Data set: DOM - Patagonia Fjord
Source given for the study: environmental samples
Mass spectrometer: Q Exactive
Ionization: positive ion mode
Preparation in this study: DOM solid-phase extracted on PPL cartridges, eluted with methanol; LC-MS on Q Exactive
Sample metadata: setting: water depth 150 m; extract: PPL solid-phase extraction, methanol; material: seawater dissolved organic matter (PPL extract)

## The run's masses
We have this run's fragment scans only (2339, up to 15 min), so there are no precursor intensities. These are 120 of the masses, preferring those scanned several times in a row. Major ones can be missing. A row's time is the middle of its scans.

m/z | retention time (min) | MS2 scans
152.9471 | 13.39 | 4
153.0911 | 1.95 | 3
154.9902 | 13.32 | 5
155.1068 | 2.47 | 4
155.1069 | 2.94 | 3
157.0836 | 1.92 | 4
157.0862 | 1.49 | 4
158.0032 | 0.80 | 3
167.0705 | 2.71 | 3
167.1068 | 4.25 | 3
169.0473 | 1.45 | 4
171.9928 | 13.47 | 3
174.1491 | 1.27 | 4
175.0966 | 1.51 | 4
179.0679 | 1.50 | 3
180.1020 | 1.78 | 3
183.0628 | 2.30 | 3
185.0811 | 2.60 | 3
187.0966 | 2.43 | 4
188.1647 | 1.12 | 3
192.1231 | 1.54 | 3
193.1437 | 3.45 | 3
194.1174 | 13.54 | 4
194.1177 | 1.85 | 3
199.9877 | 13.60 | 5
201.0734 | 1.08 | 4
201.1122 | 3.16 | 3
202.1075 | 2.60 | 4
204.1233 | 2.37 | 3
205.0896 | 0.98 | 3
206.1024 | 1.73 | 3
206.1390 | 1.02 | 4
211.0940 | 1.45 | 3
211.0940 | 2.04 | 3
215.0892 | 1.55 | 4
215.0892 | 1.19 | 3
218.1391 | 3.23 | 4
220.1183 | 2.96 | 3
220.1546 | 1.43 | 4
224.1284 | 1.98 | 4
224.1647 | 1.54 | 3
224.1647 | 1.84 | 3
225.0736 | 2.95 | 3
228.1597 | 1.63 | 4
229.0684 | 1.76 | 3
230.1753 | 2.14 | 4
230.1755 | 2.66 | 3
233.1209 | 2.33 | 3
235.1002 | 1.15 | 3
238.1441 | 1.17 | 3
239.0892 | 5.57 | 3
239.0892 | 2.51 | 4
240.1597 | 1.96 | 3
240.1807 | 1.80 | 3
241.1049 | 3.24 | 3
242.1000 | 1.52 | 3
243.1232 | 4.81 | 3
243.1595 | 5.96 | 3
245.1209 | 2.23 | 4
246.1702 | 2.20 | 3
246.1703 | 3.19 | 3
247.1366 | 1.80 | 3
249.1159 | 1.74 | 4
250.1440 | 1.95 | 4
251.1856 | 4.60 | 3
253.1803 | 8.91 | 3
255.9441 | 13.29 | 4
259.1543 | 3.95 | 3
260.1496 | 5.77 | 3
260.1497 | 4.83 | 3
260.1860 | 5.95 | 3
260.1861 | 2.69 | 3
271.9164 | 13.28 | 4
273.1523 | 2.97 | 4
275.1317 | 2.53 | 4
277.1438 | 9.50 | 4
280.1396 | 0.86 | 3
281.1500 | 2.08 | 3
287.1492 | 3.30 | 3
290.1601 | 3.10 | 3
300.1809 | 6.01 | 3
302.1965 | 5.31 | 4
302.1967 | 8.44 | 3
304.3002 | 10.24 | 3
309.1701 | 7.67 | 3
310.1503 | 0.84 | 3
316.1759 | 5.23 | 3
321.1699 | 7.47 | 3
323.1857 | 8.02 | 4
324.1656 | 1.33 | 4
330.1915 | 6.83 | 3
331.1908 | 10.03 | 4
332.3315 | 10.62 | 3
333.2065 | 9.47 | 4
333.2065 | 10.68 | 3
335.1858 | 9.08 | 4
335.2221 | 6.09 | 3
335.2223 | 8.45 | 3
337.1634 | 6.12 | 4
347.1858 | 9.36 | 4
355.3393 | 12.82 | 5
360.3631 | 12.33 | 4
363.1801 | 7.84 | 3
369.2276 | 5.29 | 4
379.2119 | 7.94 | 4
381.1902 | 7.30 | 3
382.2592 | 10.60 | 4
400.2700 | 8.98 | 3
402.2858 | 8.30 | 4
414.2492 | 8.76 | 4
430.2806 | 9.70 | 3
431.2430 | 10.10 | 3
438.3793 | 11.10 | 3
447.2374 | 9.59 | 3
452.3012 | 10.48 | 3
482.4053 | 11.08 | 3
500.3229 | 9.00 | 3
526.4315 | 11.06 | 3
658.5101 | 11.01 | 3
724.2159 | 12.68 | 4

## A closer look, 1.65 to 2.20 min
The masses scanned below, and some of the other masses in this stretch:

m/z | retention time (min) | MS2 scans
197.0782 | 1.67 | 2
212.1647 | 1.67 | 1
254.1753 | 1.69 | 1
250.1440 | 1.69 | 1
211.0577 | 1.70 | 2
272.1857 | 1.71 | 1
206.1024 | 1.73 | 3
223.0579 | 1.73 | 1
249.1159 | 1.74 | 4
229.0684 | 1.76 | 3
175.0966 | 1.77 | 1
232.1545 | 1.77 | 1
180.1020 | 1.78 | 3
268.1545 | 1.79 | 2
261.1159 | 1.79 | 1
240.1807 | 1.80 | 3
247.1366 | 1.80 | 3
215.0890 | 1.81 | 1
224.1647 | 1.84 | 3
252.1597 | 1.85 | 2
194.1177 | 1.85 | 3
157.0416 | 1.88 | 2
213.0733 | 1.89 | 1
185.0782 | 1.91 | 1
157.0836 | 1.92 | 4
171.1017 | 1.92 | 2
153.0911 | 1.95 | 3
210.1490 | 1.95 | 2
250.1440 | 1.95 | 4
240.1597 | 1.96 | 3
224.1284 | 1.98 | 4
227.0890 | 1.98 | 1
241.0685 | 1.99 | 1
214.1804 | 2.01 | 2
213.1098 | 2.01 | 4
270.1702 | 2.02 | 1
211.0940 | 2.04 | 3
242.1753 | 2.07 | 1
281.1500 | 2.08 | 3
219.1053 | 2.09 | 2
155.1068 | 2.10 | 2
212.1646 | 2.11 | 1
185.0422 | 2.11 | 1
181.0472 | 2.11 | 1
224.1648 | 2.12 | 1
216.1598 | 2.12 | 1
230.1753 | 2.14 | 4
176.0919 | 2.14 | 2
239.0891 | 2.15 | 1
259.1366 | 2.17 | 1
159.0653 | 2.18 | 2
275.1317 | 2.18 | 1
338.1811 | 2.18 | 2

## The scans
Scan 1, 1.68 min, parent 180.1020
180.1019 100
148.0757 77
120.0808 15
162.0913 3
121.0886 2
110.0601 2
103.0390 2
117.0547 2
Likely formula C10H13NO2 ([M+H]+, ion C10H14NO2+).
Chance of each structure for C10H13NO2 [M+H]+:
  Methyl 2-(dimethylamino)benzoate, COC(=O)c1ccccc1N(C)C: 20%
  not listed: 80%
Annotated peaks:
  m/z 180.1019 precursor
  m/z 162.0913 C10H12NO+
  m/z 148.0757 C9H10NO+
  m/z 120.0808 C8H10N+

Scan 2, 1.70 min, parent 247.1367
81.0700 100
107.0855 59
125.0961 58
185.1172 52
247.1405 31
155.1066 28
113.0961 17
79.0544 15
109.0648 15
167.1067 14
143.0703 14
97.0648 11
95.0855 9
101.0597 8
Ranked ion formulas (unconfirmed): C12H23O3S+, score 0.79. If right, neutral C12H22O3S, [M+H]+. Assuming C12H23O3S+: assigned product ions: 185.1172 C10H17O3+, 167.1067 C10H15O2+, 155.1066 C9H15O2+, 143.0703 C7H11O3+, 125.0961 C8H13O+, 113.0961 C7H13O+, 109.0648 C7H9O+, 107.0855 C8H11+, 101.0597 C5H9O2+, 97.0648 C6H9O+, 95.0855 C7H11+, 81.0700 C6H9+, 79.0544 C6H7+. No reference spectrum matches.

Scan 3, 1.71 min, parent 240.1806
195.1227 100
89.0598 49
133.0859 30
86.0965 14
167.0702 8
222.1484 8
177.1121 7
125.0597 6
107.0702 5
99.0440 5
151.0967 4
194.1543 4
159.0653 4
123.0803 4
Likely formula C10H22O5 ([M+NH4]+, ion C10H26NO5+). Likely class: Organooxygen compounds.
Chance of each structure for C10H22O5 [M+NH4]+:
  3,6,9,12-Tetraoxatetradecan-1-ol, CCOCCOCCOCCOCCO: 43%
  not listed: 57%
Annotated peaks:
  m/z 195.1227 C8H19O5+
  m/z 177.1121 C8H17O4+
  m/z 151.0967 C6H15O4+
  m/z 107.0702 C4H11O3+
  m/z 99.0440 C5H7O2+
  m/z 89.0598 C4H9O2+

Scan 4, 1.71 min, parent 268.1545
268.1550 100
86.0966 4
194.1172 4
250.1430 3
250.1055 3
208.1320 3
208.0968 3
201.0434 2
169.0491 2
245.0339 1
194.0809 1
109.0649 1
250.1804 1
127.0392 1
Ion formula C14H22NO4+; adduct and structure open.
Annotated peaks:
  m/z 268.1550 precursor
  m/z 250.1430 C14H20NO3+
  m/z 208.0968 C11H14NO3+
  m/z 194.1172 C11H16NO2+
  m/z 194.0809 C10H12NO3+
  m/z 169.0491 C8H9O4+
  m/z 127.0392 C6H7O3+
  m/z 109.0649 C7H9O+
  m/z 86.0966 C5H12N+

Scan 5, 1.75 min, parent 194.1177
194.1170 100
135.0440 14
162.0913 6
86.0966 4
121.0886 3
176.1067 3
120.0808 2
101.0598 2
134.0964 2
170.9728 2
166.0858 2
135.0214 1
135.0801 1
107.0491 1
Ion formula C11H16NO2+; adduct and structure open.
Annotated peaks:
  m/z 194.1170 precursor
  m/z 176.1067 C11H14NO+
  m/z 166.0858 C9H12NO2+
  m/z 162.0913 C10H12NO+
  m/z 135.0440 C8H7O2+
  m/z 134.0964 C9H12N+
  m/z 120.0808 C8H10N+
  m/z 107.0491 C7H7O+
  m/z 101.0598 C5H9O2+
  m/z 86.0966 C5H12N+

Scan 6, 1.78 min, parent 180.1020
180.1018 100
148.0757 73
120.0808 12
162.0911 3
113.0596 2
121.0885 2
Likely formula C10H13NO2 ([M+H]+, ion C10H14NO2+).
Annotated peaks:
  m/z 180.1018 precursor
  m/z 162.0911 C10H12NO+
  m/z 148.0757 C9H10NO+
  m/z 120.0808 C8H10N+

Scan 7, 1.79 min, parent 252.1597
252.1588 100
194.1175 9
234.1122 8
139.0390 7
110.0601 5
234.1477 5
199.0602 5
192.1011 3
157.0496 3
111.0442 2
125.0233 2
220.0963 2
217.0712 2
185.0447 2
Ion formula C14H22NO3+; adduct and structure open.
Annotated peaks:
  m/z 252.1588 precursor
  m/z 194.1175 C11H16NO2+
  m/z 192.1011 C11H14NO2+
  m/z 139.0390 C7H7O3+
  m/z 125.0233 C6H5O3+
  m/z 111.0442 C6H7O2+
  m/z 110.0601 C6H8NO+

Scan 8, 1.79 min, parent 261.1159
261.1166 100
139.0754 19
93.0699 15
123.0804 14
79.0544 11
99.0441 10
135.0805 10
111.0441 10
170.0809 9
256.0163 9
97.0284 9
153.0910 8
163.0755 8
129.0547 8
Small ions: 153.0910 C9H13O2+, 139.0754 C8H11O2+, 129.0547 C6H9O3+, 111.0441 C6H7O2+, 99.0441 C5H7O2+, 97.0284 C5H5O2+, 93.0699 C7H9+, 79.0544 C6H7+. No confident formula. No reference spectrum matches.

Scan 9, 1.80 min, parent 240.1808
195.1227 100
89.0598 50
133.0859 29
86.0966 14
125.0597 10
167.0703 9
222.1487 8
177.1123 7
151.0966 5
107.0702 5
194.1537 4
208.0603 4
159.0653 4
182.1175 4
Likely formula C10H22O5 ([M+NH4]+, ion C10H26NO5+). Likely class: Organooxygen compounds.
Chance of each structure for C10H22O5 [M+NH4]+:
  3,6,9,12-Tetraoxatetradecan-1-ol, CCOCCOCCOCCOCCO: 43%
  not listed: 57%
Annotated peaks:
  m/z 195.1227 C8H19O5+
  m/z 177.1123 C8H17O4+
  m/z 151.0966 C6H15O4+
  m/z 107.0702 C4H11O3+
  m/z 89.0598 C4H9O2+

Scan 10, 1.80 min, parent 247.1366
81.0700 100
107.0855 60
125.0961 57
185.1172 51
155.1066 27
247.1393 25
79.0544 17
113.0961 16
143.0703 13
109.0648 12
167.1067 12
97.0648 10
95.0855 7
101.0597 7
Ranked ion formulas (unconfirmed): C12H23O3S+, score 0.88. If right, neutral C12H22O3S, [M+H]+. Assuming C12H23O3S+: assigned product ions: 185.1172 C10H17O3+, 167.1067 C10H15O2+, 155.1066 C9H15O2+, 143.0703 C7H11O3+, 125.0961 C8H13O+, 113.0961 C7H13O+, 109.0648 C7H9O+, 107.0855 C8H11+, 101.0597 C5H9O2+, 97.0648 C6H9O+, 95.0855 C7H11+, 81.0700 C6H9+, 79.0544 C6H7+. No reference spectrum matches.

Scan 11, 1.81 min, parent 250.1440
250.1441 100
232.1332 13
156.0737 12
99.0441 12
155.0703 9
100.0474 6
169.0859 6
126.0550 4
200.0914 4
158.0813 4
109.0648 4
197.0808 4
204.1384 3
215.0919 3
Ion formula C14H20NO3+; adduct and structure open.
Annotated peaks:
  m/z 250.1441 precursor
  m/z 232.1332 C14H18NO2+
  m/z 204.1384 C13H18NO+
  m/z 169.0859 C9H13O3+
  m/z 158.0813 C7H12NO3+
  m/z 155.0703 C8H11O3+
  m/z 126.0550 C6H8NO2+
  m/z 109.0648 C7H9O+
  m/z 99.0441 C5H7O2+

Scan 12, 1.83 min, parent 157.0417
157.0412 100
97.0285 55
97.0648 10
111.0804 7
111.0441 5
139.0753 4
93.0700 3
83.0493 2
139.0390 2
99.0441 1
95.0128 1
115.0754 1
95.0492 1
Small ions: 97.0648 C6H9O+, 93.0700 C7H9+. No confident formula. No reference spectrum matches.

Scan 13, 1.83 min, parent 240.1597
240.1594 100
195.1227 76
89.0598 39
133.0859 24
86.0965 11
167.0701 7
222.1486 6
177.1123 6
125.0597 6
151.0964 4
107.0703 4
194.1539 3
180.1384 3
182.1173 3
Tentative composition C13H22NO3+. This scan alone may not settle the call.

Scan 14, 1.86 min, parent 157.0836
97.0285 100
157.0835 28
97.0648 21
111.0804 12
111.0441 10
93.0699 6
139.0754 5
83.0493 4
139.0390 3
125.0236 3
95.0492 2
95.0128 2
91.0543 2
Small ions: 111.0441 C6H7O2+, 97.0285 C5H5O2+. No confident formula. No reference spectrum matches.

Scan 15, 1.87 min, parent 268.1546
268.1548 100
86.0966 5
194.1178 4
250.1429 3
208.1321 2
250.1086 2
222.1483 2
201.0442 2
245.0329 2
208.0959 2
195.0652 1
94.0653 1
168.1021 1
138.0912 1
Likely formula C14H21NO4 ([M+H]+, ion C14H22NO4+).
Chance of each structure for C14H21NO4 [M+H]+:
  Aspersitin, CCC(C)C(=O)C1=C(N)C(C)(O)C(=O)C(C)=C1OC: 13%
  O=C(O)CCCCCN1C(=O)C2CCCCC2C1=O: 3%
  not listed: 84%
Annotated peaks:
  m/z 268.1548 precursor
  m/z 250.1429 C14H20NO3+
  m/z 222.1483 C13H20NO2+
  m/z 208.0959 C11H14NO3+
  m/z 195.0652 C10H11O4+
  m/z 194.1178 C11H16NO2+
  m/z 168.1021 C9H14NO2+
  m/z 138.0912 C8H12NO+
  m/z 94.0653 C6H8N+
  m/z 86.0966 C5H12N+

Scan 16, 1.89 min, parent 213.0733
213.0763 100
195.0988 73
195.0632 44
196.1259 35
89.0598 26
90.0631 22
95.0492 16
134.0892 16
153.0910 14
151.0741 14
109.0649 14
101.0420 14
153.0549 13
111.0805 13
Tentative composition C8H14NaO5+. The call may need more than this one scan.

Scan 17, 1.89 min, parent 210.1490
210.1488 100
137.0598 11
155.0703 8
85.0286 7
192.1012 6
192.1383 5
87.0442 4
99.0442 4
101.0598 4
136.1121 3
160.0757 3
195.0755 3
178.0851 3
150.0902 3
Ion formula C12H20NO2+; adduct and structure open.
Annotated peaks:
  m/z 210.1488 precursor
  m/z 192.1383 C12H18NO+
  m/z 137.0598 C8H9O2+
  m/z 136.1121 C9H14N+
  m/z 101.0598 C5H9O2+
  m/z 99.0442 C5H7O2+
  m/z 87.0442 C4H7O2+
  m/z 85.0286 C4H5O2+

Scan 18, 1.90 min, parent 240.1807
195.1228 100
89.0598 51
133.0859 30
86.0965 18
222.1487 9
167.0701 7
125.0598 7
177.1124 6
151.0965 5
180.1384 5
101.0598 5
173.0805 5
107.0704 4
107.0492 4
Likely formula C10H22O5 ([M+NH4]+, ion C10H26NO5+). This scan alone may not settle the call.
Chance of each structure for C10H22O5 [M+NH4]+:
  3,6,9,12-Tetraoxatetradecan-1-ol, CCOCCOCCOCCOCCO: 39%
  not listed: 61%
Annotated peaks:
  m/z 195.1228 C8H19O5+
  m/z 177.1124 C8H17O4+
  m/z 151.0965 C6H15O4+
  m/z 107.0704 C4H11O3+
  m/z 107.0492 C7H7O+
  m/z 101.0598 C5H9O2+
  m/z 89.0598 C4H9O2+

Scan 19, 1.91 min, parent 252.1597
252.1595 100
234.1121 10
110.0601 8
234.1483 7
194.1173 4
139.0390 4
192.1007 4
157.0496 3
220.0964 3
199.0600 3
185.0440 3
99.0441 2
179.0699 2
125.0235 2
Likely formula C14H21NO3 ([M+H]+, ion C14H22NO3+).
Chance of each structure for C14H21NO3 [M+H]+:
  5-hydroxy-N-(4-propoxyphenyl)pentanamide, CCCOc1ccc(NC(=O)CCCCO)cc1: 10%
  5-hydroxy-N-(4-propan-2-yloxyphenyl)pentanamide, CC(C)Oc1ccc(NC(=O)CCCCO)cc1: 8%
  8-(4-hydroxyanilino)octanoic acid, O=C(O)CCCCCCCNc1ccc(O)cc1: 6%
  not listed: 76%
Annotated peaks:
  m/z 252.1595 precursor
  m/z 234.1483 C14H20NO2+
  m/z 194.1173 C11H16NO2+
  m/z 179.0699 C10H11O3+
  m/z 139.0390 C7H7O3+
  m/z 125.0235 C6H5O3+
  m/z 110.0601 C6H8NO+
  m/z 99.0441 C5H7O2+

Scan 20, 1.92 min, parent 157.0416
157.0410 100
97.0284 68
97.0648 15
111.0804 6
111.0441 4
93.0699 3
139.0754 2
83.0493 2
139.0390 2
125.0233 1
Small ions: 97.0648 C6H9O+. Ranked ion formulas (unconfirmed): C7H10O2P+, score 0.08. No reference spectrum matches.

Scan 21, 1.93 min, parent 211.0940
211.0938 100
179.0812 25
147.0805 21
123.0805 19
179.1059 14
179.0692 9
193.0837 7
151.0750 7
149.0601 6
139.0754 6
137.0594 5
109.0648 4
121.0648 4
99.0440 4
Tentative composition C9H16NaO4+. This scan alone may not settle the call.

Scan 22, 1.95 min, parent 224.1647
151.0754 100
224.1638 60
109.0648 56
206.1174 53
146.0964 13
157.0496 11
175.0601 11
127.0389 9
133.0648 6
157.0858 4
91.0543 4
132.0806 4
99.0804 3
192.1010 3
Tentative composition C13H22NO2+.
Chance of each structure for C13H21NO2 [M+H]+:
  CCCCNCCc1ccc(O)c(OC)c1: 14%
  not listed: 86%
Annotated peaks:
  m/z 224.1638 precursor
  m/z 151.0754 C9H11O2+
  m/z 146.0964 C10H12N+
  m/z 109.0648 C7H9O+
  m/z 91.0543 C7H7+

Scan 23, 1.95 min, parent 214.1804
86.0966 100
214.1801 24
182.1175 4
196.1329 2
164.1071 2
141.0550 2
Likely formula C12H23NO2 ([M+H]+, ion C12H24NO2+).
Annotated peaks:
  m/z 214.1801 precursor
  m/z 86.0966 C5H12N+

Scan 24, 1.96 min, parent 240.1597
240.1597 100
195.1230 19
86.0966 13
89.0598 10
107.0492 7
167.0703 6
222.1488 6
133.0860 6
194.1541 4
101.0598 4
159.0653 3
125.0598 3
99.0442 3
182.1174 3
Likely formula C13H21NO3 ([M+H]+, ion C13H22NO3+).
Annotated peaks:
  m/z 240.1597 precursor
  m/z 222.1488 C13H20NO2+
  m/z 194.1541 C12H20NO+
  m/z 182.1174 C10H16NO2+
  m/z 167.0703 C9H11O3+
  m/z 107.0492 C7H7O+
  m/z 101.0598 C5H9O2+
  m/z 99.0442 C5H7O2+
  m/z 86.0966 C5H12N+

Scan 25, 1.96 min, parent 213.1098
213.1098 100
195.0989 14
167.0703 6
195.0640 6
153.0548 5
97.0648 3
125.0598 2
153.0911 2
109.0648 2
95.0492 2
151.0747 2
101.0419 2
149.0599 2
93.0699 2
Losses from the precursor: H2O to 195.0989. Small ions: 167.0703 C9H11O3+, 153.0548 C8H9O3+. No confident formula. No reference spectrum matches.

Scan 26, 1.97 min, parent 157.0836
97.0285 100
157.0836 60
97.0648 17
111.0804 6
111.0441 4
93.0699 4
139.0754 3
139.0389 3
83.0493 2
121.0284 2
Tentative composition C6H14NaO3+. This ion alone may not settle the call.

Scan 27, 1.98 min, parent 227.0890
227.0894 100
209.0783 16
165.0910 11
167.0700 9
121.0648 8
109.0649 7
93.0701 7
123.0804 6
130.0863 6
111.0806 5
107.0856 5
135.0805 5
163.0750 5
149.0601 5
Losses from the precursor: H2O to 209.0783. Small ions: 111.0806 C7H11O+. No confident formula. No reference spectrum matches.

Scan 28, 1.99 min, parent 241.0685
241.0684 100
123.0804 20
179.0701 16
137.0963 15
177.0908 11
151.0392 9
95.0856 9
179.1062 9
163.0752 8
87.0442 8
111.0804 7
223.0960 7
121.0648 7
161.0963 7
Small ions: 111.0804 C7H11O+, 87.0442 C4H7O2+. No confident formula. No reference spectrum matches.

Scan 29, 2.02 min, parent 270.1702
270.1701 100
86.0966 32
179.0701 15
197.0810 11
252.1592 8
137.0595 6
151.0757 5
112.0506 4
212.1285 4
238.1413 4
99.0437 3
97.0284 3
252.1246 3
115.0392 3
Ion formula C14H24NO4+; adduct and structure open.
Annotated peaks:
  m/z 270.1701 precursor
  m/z 252.1592 C14H22NO3+
  m/z 212.1285 C11H18NO3+
  m/z 197.0810 C10H13O4+
  m/z 151.0757 C9H11O2+
  m/z 137.0595 C8H9O2+
  m/z 115.0392 C5H7O3+
  m/z 99.0437 C5H7O2+
  m/z 97.0284 C5H5O2+
  m/z 86.0966 C5H12N+

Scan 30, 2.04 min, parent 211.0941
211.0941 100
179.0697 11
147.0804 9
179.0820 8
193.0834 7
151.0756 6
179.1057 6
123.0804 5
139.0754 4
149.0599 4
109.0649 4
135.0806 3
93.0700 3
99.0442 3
Tentative composition C9H16NaO4+. This scan alone may not settle the call.
Annotated peaks:
  m/z 211.0941 precursor
  m/z 193.0834 C9H14NaO3+
  m/z 151.0756 C9H11O2+
  m/z 139.0754 C8H11O2+
  m/z 109.0649 C7H9O+
  m/z 99.0442 C5H7O2+
  m/z 93.0700 C7H9+

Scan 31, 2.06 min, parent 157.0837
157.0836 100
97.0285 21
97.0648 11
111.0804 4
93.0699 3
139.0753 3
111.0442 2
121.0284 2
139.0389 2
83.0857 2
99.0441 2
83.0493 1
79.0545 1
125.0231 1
Tentative composition C6H14NaO3+. This ion alone may not settle the call.

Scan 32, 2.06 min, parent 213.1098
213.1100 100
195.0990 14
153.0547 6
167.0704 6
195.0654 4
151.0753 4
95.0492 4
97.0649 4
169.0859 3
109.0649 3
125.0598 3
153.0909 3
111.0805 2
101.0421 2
Losses from the precursor: H2O to 195.0990. Small ions: 169.0859 C9H13O3+, 167.0704 C9H11O3+, 153.0547 C8H9O3+. No confident formula. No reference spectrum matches.

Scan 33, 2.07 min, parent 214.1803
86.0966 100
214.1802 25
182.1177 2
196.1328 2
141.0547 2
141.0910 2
Ion formula C12H24NO2+; adduct and structure open.
Annotated peaks:
  m/z 214.1802 precursor
  m/z 86.0966 C5H12N+

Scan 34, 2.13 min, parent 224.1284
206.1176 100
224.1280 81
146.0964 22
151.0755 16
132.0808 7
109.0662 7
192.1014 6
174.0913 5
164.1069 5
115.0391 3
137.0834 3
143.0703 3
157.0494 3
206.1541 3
Ion formula C12H18NO3+; adduct and structure open.
Annotated peaks:
  m/z 224.1280 precursor
  m/z 206.1176 C12H16NO2+
  m/z 192.1014 C11H14NO2+
  m/z 174.0913 C11H12NO+
  m/z 164.1069 C10H14NO+
  m/z 151.0755 C9H11O2+
  m/z 146.0964 C10H12N+
  m/z 132.0808 C9H10N+

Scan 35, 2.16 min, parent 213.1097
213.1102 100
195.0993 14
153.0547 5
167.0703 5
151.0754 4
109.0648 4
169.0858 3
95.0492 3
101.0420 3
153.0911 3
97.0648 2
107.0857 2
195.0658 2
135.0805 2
Tentative composition C7H13N6O2+. The call may need more than this one scan.

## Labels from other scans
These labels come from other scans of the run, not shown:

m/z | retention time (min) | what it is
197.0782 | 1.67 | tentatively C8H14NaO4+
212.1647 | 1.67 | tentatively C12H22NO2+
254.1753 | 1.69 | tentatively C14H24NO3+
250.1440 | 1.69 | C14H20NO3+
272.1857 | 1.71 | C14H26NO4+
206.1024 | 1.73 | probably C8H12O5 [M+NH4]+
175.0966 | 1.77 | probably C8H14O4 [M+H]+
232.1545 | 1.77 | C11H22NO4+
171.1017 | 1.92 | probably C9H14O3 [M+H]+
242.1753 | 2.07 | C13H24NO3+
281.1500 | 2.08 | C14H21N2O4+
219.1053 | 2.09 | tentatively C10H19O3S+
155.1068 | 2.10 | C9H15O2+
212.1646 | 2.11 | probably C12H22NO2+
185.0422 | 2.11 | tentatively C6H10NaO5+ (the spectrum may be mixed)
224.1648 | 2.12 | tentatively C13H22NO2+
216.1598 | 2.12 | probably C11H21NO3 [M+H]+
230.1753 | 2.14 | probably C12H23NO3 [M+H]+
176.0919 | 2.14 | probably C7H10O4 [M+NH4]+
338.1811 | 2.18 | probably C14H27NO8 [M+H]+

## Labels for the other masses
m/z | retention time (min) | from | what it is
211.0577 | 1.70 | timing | probably [M+Na]+ of the molecule that gives 206.1024 (C8H12O5)
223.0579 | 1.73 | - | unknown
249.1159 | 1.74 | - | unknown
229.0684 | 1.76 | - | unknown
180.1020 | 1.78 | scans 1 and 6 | probably C10H13NO2 [M+H]+
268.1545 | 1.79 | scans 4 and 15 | probably C14H21NO4 [M+H]+
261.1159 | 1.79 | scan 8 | unknown
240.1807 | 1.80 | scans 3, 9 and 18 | probably C10H22O5 [M+NH4]+
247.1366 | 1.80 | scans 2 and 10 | unknown
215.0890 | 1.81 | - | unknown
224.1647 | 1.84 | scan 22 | tentatively C13H22NO2+
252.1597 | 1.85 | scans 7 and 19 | probably C14H21NO3 [M+H]+
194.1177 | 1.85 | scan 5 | C11H16NO2+
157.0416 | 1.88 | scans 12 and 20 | unknown
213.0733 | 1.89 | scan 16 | tentatively C8H14NaO5+
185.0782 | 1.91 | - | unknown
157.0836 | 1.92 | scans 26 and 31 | tentatively C6H14NaO3+
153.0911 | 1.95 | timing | probably [M+H-H2O]+ of the molecule that gives 171.1017 (C9H14O3)
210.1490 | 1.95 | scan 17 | C12H20NO2+
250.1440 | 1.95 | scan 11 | C14H20NO3+
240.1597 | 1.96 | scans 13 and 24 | probably C13H21NO3 [M+H]+
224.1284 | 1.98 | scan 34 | C12H18NO3+
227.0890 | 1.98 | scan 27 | unknown
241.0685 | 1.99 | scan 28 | unknown
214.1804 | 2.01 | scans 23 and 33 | probably C12H23NO2 [M+H]+
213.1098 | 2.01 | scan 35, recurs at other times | tentatively C7H13N6O2+ (perhaps background, or a peak's tail)
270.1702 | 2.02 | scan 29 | C14H24NO4+
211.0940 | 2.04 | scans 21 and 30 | tentatively C9H16NaO4+
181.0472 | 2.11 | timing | probably [M+Na]+ of the molecule that gives 176.0919 (C7H10O4)
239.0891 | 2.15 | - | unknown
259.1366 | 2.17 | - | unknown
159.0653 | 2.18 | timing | probably [M+H]+ of the molecule that gives 176.0919 (C7H10O4)
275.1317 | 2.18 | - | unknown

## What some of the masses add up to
- At 1.73 min, 2 masses probably come from one molecule, C8H12O5: 206.1024 [M+NH4]+ and 211.0577 [M+Na]+.
- At 1.92 min, 2 masses probably come from one molecule, C9H14O3: 171.1017 [M+H]+ and 153.0911 [M+H-H2O]+.
- At 2.14 min, 3 masses probably come from one molecule, C7H10O4: 176.0919 [M+NH4]+, 159.0653 [M+H]+ and 181.0472 [M+Na]+.